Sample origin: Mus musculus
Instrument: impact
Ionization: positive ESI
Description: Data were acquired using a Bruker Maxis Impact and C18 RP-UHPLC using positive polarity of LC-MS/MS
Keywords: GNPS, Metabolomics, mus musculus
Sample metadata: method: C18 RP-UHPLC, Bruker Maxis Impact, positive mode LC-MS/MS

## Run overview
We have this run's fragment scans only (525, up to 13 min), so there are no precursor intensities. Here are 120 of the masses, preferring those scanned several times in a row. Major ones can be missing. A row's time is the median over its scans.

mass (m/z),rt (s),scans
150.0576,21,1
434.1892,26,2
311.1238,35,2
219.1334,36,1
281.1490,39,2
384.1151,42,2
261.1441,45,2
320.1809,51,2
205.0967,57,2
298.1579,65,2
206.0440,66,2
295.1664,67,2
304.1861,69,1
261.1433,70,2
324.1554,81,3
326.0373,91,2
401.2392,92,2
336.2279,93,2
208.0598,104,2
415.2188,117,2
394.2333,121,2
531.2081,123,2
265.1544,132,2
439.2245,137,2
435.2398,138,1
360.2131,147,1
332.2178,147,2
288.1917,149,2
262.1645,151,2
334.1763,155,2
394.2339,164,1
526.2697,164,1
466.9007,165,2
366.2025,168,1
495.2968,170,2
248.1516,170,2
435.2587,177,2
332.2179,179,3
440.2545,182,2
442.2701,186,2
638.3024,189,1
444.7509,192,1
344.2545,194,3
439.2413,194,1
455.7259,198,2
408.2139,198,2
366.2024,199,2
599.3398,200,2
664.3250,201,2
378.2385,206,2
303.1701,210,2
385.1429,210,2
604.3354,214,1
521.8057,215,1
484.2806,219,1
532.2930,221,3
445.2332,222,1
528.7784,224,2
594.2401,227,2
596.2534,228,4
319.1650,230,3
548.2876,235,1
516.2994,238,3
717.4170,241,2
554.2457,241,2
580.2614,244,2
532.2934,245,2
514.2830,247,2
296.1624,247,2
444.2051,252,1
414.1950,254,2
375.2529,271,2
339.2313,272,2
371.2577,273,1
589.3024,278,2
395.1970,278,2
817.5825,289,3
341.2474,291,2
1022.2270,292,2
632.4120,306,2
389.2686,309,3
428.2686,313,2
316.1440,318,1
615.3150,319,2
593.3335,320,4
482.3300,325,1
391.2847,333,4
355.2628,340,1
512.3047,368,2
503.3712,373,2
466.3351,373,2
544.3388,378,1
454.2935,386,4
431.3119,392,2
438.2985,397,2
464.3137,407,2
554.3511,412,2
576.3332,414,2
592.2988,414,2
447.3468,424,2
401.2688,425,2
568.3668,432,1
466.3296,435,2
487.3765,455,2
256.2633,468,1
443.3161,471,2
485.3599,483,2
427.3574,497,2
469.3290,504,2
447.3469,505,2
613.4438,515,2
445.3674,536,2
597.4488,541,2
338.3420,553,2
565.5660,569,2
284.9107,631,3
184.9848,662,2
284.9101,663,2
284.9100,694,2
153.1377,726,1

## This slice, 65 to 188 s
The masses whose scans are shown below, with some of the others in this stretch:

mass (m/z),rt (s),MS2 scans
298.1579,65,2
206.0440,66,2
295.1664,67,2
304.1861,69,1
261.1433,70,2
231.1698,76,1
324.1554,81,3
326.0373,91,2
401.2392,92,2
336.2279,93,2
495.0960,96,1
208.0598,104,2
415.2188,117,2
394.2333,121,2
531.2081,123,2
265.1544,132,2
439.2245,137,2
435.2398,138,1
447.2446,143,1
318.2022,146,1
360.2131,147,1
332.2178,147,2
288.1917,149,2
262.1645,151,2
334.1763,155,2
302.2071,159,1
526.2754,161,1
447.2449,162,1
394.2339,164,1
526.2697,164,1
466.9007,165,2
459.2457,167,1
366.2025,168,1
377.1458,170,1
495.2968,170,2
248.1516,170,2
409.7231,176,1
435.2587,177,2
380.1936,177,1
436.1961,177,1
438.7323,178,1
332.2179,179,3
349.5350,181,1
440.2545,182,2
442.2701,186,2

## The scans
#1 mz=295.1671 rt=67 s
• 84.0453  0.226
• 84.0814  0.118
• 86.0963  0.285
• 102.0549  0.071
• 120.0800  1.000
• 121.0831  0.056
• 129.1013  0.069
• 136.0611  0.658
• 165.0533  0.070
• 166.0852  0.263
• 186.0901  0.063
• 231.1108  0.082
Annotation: [M+H]+ of C15H22N2O4; a weak lead is H-Leu-Tyr-OH, CC(C)CC(N)C(=O)NC(Cc1ccc(O)cc1)C(=O)O or something close to it. A better scan would help confirm this. (p = 0.60).
Ranked candidates for C15H22N2O4 [M+H]+:
- H-Leu-Tyr-OH, CC(C)CC(N)C(=O)NC(Cc1ccc(O)cc1)C(=O)O, p=36%
- Ile-Tyr, CCC(C)C(N)C(=O)NC(Cc1ccc(O)cc1)C(=O)O, p=6%
- other, p=58%

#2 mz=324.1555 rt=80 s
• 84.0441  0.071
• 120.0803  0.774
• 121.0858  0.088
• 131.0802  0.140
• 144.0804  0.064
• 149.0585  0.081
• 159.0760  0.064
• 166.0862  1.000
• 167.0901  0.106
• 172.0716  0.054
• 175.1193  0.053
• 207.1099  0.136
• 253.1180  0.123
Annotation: Fragments: 166.0862 C9H12NO2+, 120.0803 C8H10N+. [M+H]+ of C15H21N3O5; probably Ala-Ser-Phe, CC(N)C(=O)NC(CO)C(=O)NC(Cc1ccccc1)C(=O)O or a near isomer. (p = 0.77) Likely class: Polypeptides.

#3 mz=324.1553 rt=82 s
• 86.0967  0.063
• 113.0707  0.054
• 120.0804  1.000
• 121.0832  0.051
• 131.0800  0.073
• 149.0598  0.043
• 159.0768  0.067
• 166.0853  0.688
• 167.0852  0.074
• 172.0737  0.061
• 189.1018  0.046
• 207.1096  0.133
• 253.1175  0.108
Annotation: Fragment formulas: 253.1175 C12H17N2O4+, 167.0852 C13H11+, 166.0853 C9H12NO2+, 120.0804 C8H10N+, 113.0707 C5H9N2O+, 86.0967 C5H12N+. [M+H]+ of C15H21N3O5; probably Ala-Ser-Phe, CC(N)C(=O)NC(CO)C(=O)NC(Cc1ccccc1)C(=O)O or a near isomer. (p = 0.74)

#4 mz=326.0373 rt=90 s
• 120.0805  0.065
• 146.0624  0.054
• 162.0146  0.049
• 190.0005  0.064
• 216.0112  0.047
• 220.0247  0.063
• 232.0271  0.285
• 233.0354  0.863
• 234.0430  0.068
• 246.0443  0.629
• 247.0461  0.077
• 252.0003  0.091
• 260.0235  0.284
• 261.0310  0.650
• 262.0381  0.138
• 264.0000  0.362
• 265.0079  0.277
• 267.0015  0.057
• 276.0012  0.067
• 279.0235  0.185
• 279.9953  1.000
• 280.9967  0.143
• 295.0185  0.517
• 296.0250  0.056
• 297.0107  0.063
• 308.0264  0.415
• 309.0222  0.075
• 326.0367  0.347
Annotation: Losses from the precursor: H2O to 308.0264, C2H6O to 279.9953. Fragments: 308.0264 C11H10N5O2S2+, 279.9953 C9H6N5O2S2+, 246.0443 C10H8N5OS+. [M+H]+ of C11H11N5O3S2, probably Urothion, CSc1c(C(O)CO)sc2nc3nc(N)[nH]c(=O)c3nc12. (p = 0.78).
Ranked candidates for C11H11N5O3S2 [M+H]+:
- Urothion, CSc1c(C(O)CO)sc2nc3nc(N)[nH]c(=O)c3nc12, p=78%
- other, p=22%

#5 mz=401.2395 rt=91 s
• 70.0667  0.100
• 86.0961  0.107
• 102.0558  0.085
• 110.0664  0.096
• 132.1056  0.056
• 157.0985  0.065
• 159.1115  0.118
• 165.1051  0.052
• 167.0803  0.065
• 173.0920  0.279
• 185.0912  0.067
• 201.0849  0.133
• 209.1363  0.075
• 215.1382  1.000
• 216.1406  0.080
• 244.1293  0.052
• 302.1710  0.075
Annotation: Likely formula C18H32N4O6 ([M+H]+, ion C18H33N4O6+). (p = 0.81).
Ranked candidates for C18H32N4O6 [M+H]+:
- CC(C)C(NC(=O)C1CCCN1C(=O)C(NC(=O)C(N)CO)C(C)C)C(=O)O (in silico), p=7%
- CC(C)C(N)C(=O)NC(CO)C(=O)N1CCCC1C(=O)NC(C(=O)O)C(C)C (in silico), p=5%
- other, p=88%

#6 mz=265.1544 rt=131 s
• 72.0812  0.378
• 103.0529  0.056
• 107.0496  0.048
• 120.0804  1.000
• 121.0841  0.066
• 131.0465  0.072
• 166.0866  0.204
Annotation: Fragment formulas: 120.0804 C8H10N+, 72.0812 C4H10N+. Likely formula C14H20N2O3 ([M+H]+, ion C14H21N2O3+). (p = 1.00). Likely class: Carboxylic acids and derivatives.
Ranked candidates for C14H20N2O3 [M+H]+:
- Valylphenylalanine, CC(C)C(N)C(=O)NC(Cc1ccccc1)C(=O)O, p=10%
- other, p=90%

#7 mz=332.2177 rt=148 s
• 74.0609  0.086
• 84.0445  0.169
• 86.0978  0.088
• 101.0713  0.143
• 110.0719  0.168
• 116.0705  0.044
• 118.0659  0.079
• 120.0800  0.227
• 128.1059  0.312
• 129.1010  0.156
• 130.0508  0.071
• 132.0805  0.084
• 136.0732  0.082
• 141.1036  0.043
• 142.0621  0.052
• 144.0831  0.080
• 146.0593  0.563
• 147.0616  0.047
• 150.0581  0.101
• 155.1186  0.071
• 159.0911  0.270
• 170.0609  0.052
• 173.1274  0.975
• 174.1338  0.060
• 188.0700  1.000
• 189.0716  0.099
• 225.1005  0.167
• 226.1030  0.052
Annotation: Likely formula C15H29N3O5 ([M+H]+, ion C15H30N3O5+). (p = 0.97).
Ranked candidates for C15H29N3O5 [M+H]+:
- Thr-Val-Leu, CC(C)CC(NC(=O)C(NC(=O)C(N)C(C)O)C(C)C)C(=O)O, p=13%
- Thr-Val-Ile, CCC(C)C(NC(=O)C(NC(=O)C(N)C(C)O)C(C)C)C(=O)O, p=7%
- other, p=80%

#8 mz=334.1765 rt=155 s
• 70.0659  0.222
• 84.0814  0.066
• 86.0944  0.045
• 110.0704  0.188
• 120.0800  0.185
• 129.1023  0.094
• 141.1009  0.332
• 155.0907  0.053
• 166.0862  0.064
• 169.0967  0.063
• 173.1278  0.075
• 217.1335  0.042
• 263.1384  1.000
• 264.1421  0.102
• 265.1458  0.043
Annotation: Peaks explained: 263.1384 C14H19N2O3+, 141.1009 C7H13N2O+, 120.0800 C8H10N+, 110.0704 C5H8N3+. [M+H]+ of C17H23N3O4; probably Ala-Pro-Phe, CC(N)C(=O)N1CCCC1C(=O)NC(Cc1ccccc1)C(=O)O or a near isomer. (p = 0.72) Likely class: Polypeptides.

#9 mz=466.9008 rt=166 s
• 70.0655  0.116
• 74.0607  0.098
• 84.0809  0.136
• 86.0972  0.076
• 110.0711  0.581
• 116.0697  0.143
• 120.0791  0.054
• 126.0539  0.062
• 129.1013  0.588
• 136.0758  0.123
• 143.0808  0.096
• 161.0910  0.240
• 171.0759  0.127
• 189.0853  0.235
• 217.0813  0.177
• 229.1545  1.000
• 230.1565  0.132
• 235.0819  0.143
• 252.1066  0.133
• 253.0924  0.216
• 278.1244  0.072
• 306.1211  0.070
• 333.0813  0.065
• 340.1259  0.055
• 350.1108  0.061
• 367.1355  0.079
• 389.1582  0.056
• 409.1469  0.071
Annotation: Small ions: 161.0910 C6H13N2O3+, 136.0758 C8H10NO+, 116.0697 C5H10NO2+, 84.0809 C5H10N+, 70.0655 C4H8N+.

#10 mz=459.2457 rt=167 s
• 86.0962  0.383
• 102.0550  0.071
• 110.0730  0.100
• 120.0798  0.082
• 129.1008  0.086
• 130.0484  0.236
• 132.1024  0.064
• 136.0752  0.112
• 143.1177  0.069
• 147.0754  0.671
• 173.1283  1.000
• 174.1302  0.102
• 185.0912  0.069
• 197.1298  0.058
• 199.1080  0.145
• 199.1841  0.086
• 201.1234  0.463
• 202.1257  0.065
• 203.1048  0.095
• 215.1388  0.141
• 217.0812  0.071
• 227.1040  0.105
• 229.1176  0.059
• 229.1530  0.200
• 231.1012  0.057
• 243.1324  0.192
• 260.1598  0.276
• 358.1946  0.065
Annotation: Likely formula C20H34N4O8 ([M+H]+, ion C20H35N4O8+). A better scan would help confirm this. (p = 0.81).
Ranked candidates for C20H34N4O8 [M+H]+:
- CC(C)CC(NC(=O)C(CCC(=O)O)NC(=O)C1CCCN1C(=O)C(N)C(C)O)C(=O)O (in silico), p=10%
- CCC(C)C(NC(=O)C(CCC(=O)O)NC(=O)C1CCCN1C(=O)C(N)C(C)O)C(=O)O (in silico), p=3%
- other, p=87%

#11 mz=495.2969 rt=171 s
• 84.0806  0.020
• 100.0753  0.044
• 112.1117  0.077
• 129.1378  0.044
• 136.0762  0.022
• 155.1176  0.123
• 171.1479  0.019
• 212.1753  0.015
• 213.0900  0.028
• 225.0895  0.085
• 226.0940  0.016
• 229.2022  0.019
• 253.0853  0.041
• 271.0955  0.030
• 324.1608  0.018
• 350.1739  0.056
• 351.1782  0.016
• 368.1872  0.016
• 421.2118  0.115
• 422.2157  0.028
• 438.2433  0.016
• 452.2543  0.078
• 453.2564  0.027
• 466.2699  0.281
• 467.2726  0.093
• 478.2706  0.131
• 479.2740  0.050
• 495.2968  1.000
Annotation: Losses from the precursor: NH3 to 478.2706. Likely formula C28H38N4O4 ([M+H]+, ion C28H39N4O4+). (p = 0.77). Likely class: Macrolactams.
Ranked candidates for C28H38N4O4 [M+H]+:
- O=C1CC2NCCCNCCCCN(CCCN1)C(=O)CCc1ccc(O)c(c1)Oc1ccc2cc1 (in silico), p=17%
- other, p=83%

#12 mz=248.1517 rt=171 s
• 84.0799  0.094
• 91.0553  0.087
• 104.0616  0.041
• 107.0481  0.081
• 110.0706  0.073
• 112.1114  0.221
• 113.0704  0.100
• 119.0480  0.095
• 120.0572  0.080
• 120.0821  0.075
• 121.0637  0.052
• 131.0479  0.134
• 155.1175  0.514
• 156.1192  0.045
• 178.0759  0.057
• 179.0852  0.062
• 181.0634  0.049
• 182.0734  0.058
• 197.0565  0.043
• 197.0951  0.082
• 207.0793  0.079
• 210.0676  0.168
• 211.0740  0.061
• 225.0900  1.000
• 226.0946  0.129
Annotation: Small ions: 155.1175 C8H15N2O+, 113.0704 C5H9N2O+, 112.1114 C7H14N+, 110.0706 C5H8N3+, 84.0799 C5H10N+.

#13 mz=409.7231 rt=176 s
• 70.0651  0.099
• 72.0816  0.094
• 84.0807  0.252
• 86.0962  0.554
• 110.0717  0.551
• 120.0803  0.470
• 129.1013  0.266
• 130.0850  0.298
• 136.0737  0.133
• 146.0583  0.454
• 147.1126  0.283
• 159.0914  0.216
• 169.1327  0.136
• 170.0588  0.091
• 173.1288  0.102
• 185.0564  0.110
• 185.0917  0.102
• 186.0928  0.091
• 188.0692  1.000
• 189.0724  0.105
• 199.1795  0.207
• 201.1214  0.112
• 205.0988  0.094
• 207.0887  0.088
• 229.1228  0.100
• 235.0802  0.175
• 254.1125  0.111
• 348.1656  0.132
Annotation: Small ions: 159.0914 C10H11N2+, 120.0803 C8H10N+, 86.0962 C5H12N+, 84.0807 C5H10N+, 70.0651 C4H8N+. Possible markers: 159.0914 (tryptophan immonium), 120.0803 (phenylalanine immonium), 86.0962 (leucine or isoleucine immonium).

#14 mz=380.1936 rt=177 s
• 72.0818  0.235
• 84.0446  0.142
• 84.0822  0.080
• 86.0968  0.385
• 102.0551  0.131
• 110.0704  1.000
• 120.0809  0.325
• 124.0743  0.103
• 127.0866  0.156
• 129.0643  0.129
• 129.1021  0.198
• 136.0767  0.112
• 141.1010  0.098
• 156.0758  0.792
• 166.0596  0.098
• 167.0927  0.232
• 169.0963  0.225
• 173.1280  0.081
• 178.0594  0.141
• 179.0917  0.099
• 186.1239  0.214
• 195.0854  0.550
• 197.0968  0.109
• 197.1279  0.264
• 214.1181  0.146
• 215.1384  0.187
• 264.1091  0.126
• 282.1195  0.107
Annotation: Small ions: 156.0758 C6H10N3O2+, 129.1021 C6H13N2O+, 120.0809 C8H10N+, 110.0704 C5H8N3+, 86.0968 C5H12N+. Possible markers: 120.0809 (phenylalanine immonium), 110.0704 (histidine immonium), 86.0968 (leucine or isoleucine immonium).

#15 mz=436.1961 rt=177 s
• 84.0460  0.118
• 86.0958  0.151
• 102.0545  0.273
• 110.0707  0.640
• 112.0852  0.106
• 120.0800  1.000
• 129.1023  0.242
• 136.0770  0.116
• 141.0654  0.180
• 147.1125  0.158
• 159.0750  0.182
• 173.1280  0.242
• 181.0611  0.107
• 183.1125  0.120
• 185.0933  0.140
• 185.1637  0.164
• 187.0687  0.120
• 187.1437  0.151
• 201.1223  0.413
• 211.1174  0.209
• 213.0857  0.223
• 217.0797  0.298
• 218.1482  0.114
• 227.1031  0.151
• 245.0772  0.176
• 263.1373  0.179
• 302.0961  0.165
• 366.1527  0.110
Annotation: Small ions: 159.0750 C6H11N2O3+, 129.1023 C6H13N2O+, 120.0800 C8H10N+, 110.0707 C5H8N3+, 102.0545 C4H8NO2+. Possible markers: 120.0800 (phenylalanine immonium), 110.0707 (histidine immonium). Formula candidates: C21H27N5NaO4+, score 0.09.

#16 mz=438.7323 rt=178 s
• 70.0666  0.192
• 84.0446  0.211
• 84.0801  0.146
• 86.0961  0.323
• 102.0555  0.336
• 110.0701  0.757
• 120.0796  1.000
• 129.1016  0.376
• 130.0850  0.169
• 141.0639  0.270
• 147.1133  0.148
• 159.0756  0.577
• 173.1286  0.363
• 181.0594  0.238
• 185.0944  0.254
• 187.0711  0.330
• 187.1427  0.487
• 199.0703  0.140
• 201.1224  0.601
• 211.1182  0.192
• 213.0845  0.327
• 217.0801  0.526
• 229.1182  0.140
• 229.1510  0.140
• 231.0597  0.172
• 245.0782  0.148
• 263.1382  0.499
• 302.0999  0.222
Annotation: Small ions: 159.0756 C6H11N2O3+, 120.0796 C8H10N+, 110.0701 C5H8N3+, 86.0961 C5H12N+, 84.0446 C4H6NO+. Possible markers: 120.0796 (phenylalanine immonium), 110.0701 (histidine immonium), 86.0961 (leucine or isoleucine immonium).

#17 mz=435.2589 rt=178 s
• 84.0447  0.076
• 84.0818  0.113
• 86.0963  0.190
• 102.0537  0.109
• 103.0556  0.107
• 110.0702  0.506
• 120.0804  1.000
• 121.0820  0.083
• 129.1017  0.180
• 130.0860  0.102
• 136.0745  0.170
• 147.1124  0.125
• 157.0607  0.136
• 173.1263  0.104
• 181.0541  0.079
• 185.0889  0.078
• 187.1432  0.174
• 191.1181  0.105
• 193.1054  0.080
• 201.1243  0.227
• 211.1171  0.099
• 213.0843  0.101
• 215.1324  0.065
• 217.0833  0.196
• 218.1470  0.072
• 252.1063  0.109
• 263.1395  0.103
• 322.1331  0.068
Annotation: Small ions: 147.1124 C6H15N2O2+, 120.0804 C8H10N+, 110.0702 C5H8N3+, 102.0537 C4H8NO2+, 86.0963 C5H12N+. Possible markers: 120.0804 (phenylalanine immonium), 110.0702 (histidine immonium), 86.0963 (leucine or isoleucine immonium).

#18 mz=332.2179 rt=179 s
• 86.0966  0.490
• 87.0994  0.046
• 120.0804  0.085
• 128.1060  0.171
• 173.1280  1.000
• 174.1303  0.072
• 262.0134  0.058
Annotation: Likely formula C15H29N3O5 ([M+H]+, ion C15H30N3O5+). (p = 0.95).
Ranked candidates for C15H29N3O5 [M+H]+:
- Ser-Ile-Ile, CCC(C)C(NC(=O)C(NC(=O)C(N)CO)C(C)CC)C(=O)O, p=16%
- Ser-Ile-Leu, CCC(C)C(NC(=O)C(N)CO)C(=O)NC(CC(C)C)C(=O)O, p=10%
- Ser-Leu-Leu, CC(C)CC(NC(=O)C(CC(C)C)NC(=O)C(N)CO)C(=O)O, p=4%
- Ser-Leu-Ile, CCC(C)C(NC(=O)C(CC(C)C)NC(=O)C(N)CO)C(=O)O, p=4%
- other, p=66%

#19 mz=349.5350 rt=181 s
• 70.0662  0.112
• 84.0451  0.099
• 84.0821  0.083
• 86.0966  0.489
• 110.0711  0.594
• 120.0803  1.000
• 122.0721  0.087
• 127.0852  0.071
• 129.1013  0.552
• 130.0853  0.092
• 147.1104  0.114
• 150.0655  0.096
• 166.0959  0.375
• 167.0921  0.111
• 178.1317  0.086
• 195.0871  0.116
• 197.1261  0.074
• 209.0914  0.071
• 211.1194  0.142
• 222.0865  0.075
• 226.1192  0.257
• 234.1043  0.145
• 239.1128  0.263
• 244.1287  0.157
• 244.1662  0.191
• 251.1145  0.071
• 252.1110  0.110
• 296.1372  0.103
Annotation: Small ions: 120.0803 C8H10N+, 86.0966 C5H12N+. Possible markers: 120.0803 (phenylalanine immonium), 86.0966 (leucine or isoleucine immonium).

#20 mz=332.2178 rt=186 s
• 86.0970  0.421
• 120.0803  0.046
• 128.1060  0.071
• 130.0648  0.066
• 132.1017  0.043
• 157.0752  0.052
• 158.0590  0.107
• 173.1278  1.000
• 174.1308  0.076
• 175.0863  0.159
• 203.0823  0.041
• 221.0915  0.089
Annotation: Assigned product ions: 175.0863 C10H11N2O+, 173.1278 C8H17N2O2+, 158.0590 C10H8NO+, 130.0648 C9H8N+, 128.1060 C7H14NO+, 86.0970 C5H12N+. Ion formula probably C15H30N3O5+. (p = 0.68).
Ranked candidates for C15H29N3O5 [M+H]+:
- Ser-Leu-Leu, CC(C)CC(NC(=O)C(CC(C)C)NC(=O)C(N)CO)C(=O)O, p=15%
- Ser-Ile-Ile, CCC(C)C(NC(=O)C(NC(=O)C(N)CO)C(C)CC)C(=O)O, p=4%
- Thr-Val-Leu, CC(C)CC(NC(=O)C(NC(=O)C(N)C(C)O)C(C)C)C(=O)O, p=4%
- Ser-Ile-Leu, CCC(C)C(NC(=O)C(N)CO)C(=O)NC(CC(C)C)C(=O)O, p=4%
- Ser-Leu-Ile, CCC(C)C(NC(=O)C(CC(C)C)NC(=O)C(N)CO)C(=O)O, p=3%
- other, p=70%

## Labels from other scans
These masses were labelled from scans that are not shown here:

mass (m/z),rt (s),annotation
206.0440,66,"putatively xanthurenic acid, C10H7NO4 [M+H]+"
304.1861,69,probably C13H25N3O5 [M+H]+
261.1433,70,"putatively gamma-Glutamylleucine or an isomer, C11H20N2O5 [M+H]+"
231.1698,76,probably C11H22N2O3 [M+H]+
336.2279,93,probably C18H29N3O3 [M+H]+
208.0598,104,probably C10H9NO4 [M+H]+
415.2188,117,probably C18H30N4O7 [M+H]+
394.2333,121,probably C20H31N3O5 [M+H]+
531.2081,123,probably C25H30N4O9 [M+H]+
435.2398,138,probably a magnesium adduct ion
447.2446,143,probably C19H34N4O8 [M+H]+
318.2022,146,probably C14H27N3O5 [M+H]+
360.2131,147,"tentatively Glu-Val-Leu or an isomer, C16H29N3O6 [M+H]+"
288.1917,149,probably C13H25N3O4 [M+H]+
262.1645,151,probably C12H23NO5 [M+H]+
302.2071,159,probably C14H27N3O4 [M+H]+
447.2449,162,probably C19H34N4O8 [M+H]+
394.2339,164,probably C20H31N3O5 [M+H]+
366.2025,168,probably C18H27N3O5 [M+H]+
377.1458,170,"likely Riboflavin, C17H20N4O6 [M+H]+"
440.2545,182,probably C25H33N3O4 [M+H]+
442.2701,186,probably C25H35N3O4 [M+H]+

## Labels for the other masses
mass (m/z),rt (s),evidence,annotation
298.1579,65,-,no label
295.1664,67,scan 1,"tentatively H-Leu-Tyr-OH or an isomer, C15H22N2O4 [M+H]+"
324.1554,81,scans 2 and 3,"likely Ala-Ser-Phe or an isomer, C15H21N3O5 [M+H]+"
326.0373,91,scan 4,"likely Urothion, C11H11N5O3S2 [M+H]+"
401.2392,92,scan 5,probably C18H32N4O6 [M+H]+
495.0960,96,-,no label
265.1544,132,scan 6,probably C14H20N2O3 [M+H]+
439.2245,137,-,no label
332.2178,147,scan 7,probably C15H29N3O5 [M+H]+
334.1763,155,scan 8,"likely Ala-Pro-Phe or an isomer, C17H23N3O4 [M+H]+"
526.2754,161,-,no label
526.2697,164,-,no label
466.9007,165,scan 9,no label
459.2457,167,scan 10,probably C20H34N4O8 [M+H]+
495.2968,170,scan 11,probably C28H38N4O4 [M+H]+
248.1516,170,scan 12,no label
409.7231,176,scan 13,no label
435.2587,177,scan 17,no label
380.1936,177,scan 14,no label
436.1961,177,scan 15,no label
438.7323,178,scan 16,no label
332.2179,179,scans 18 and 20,probably C15H29N3O5 [M+H]+
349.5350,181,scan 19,no label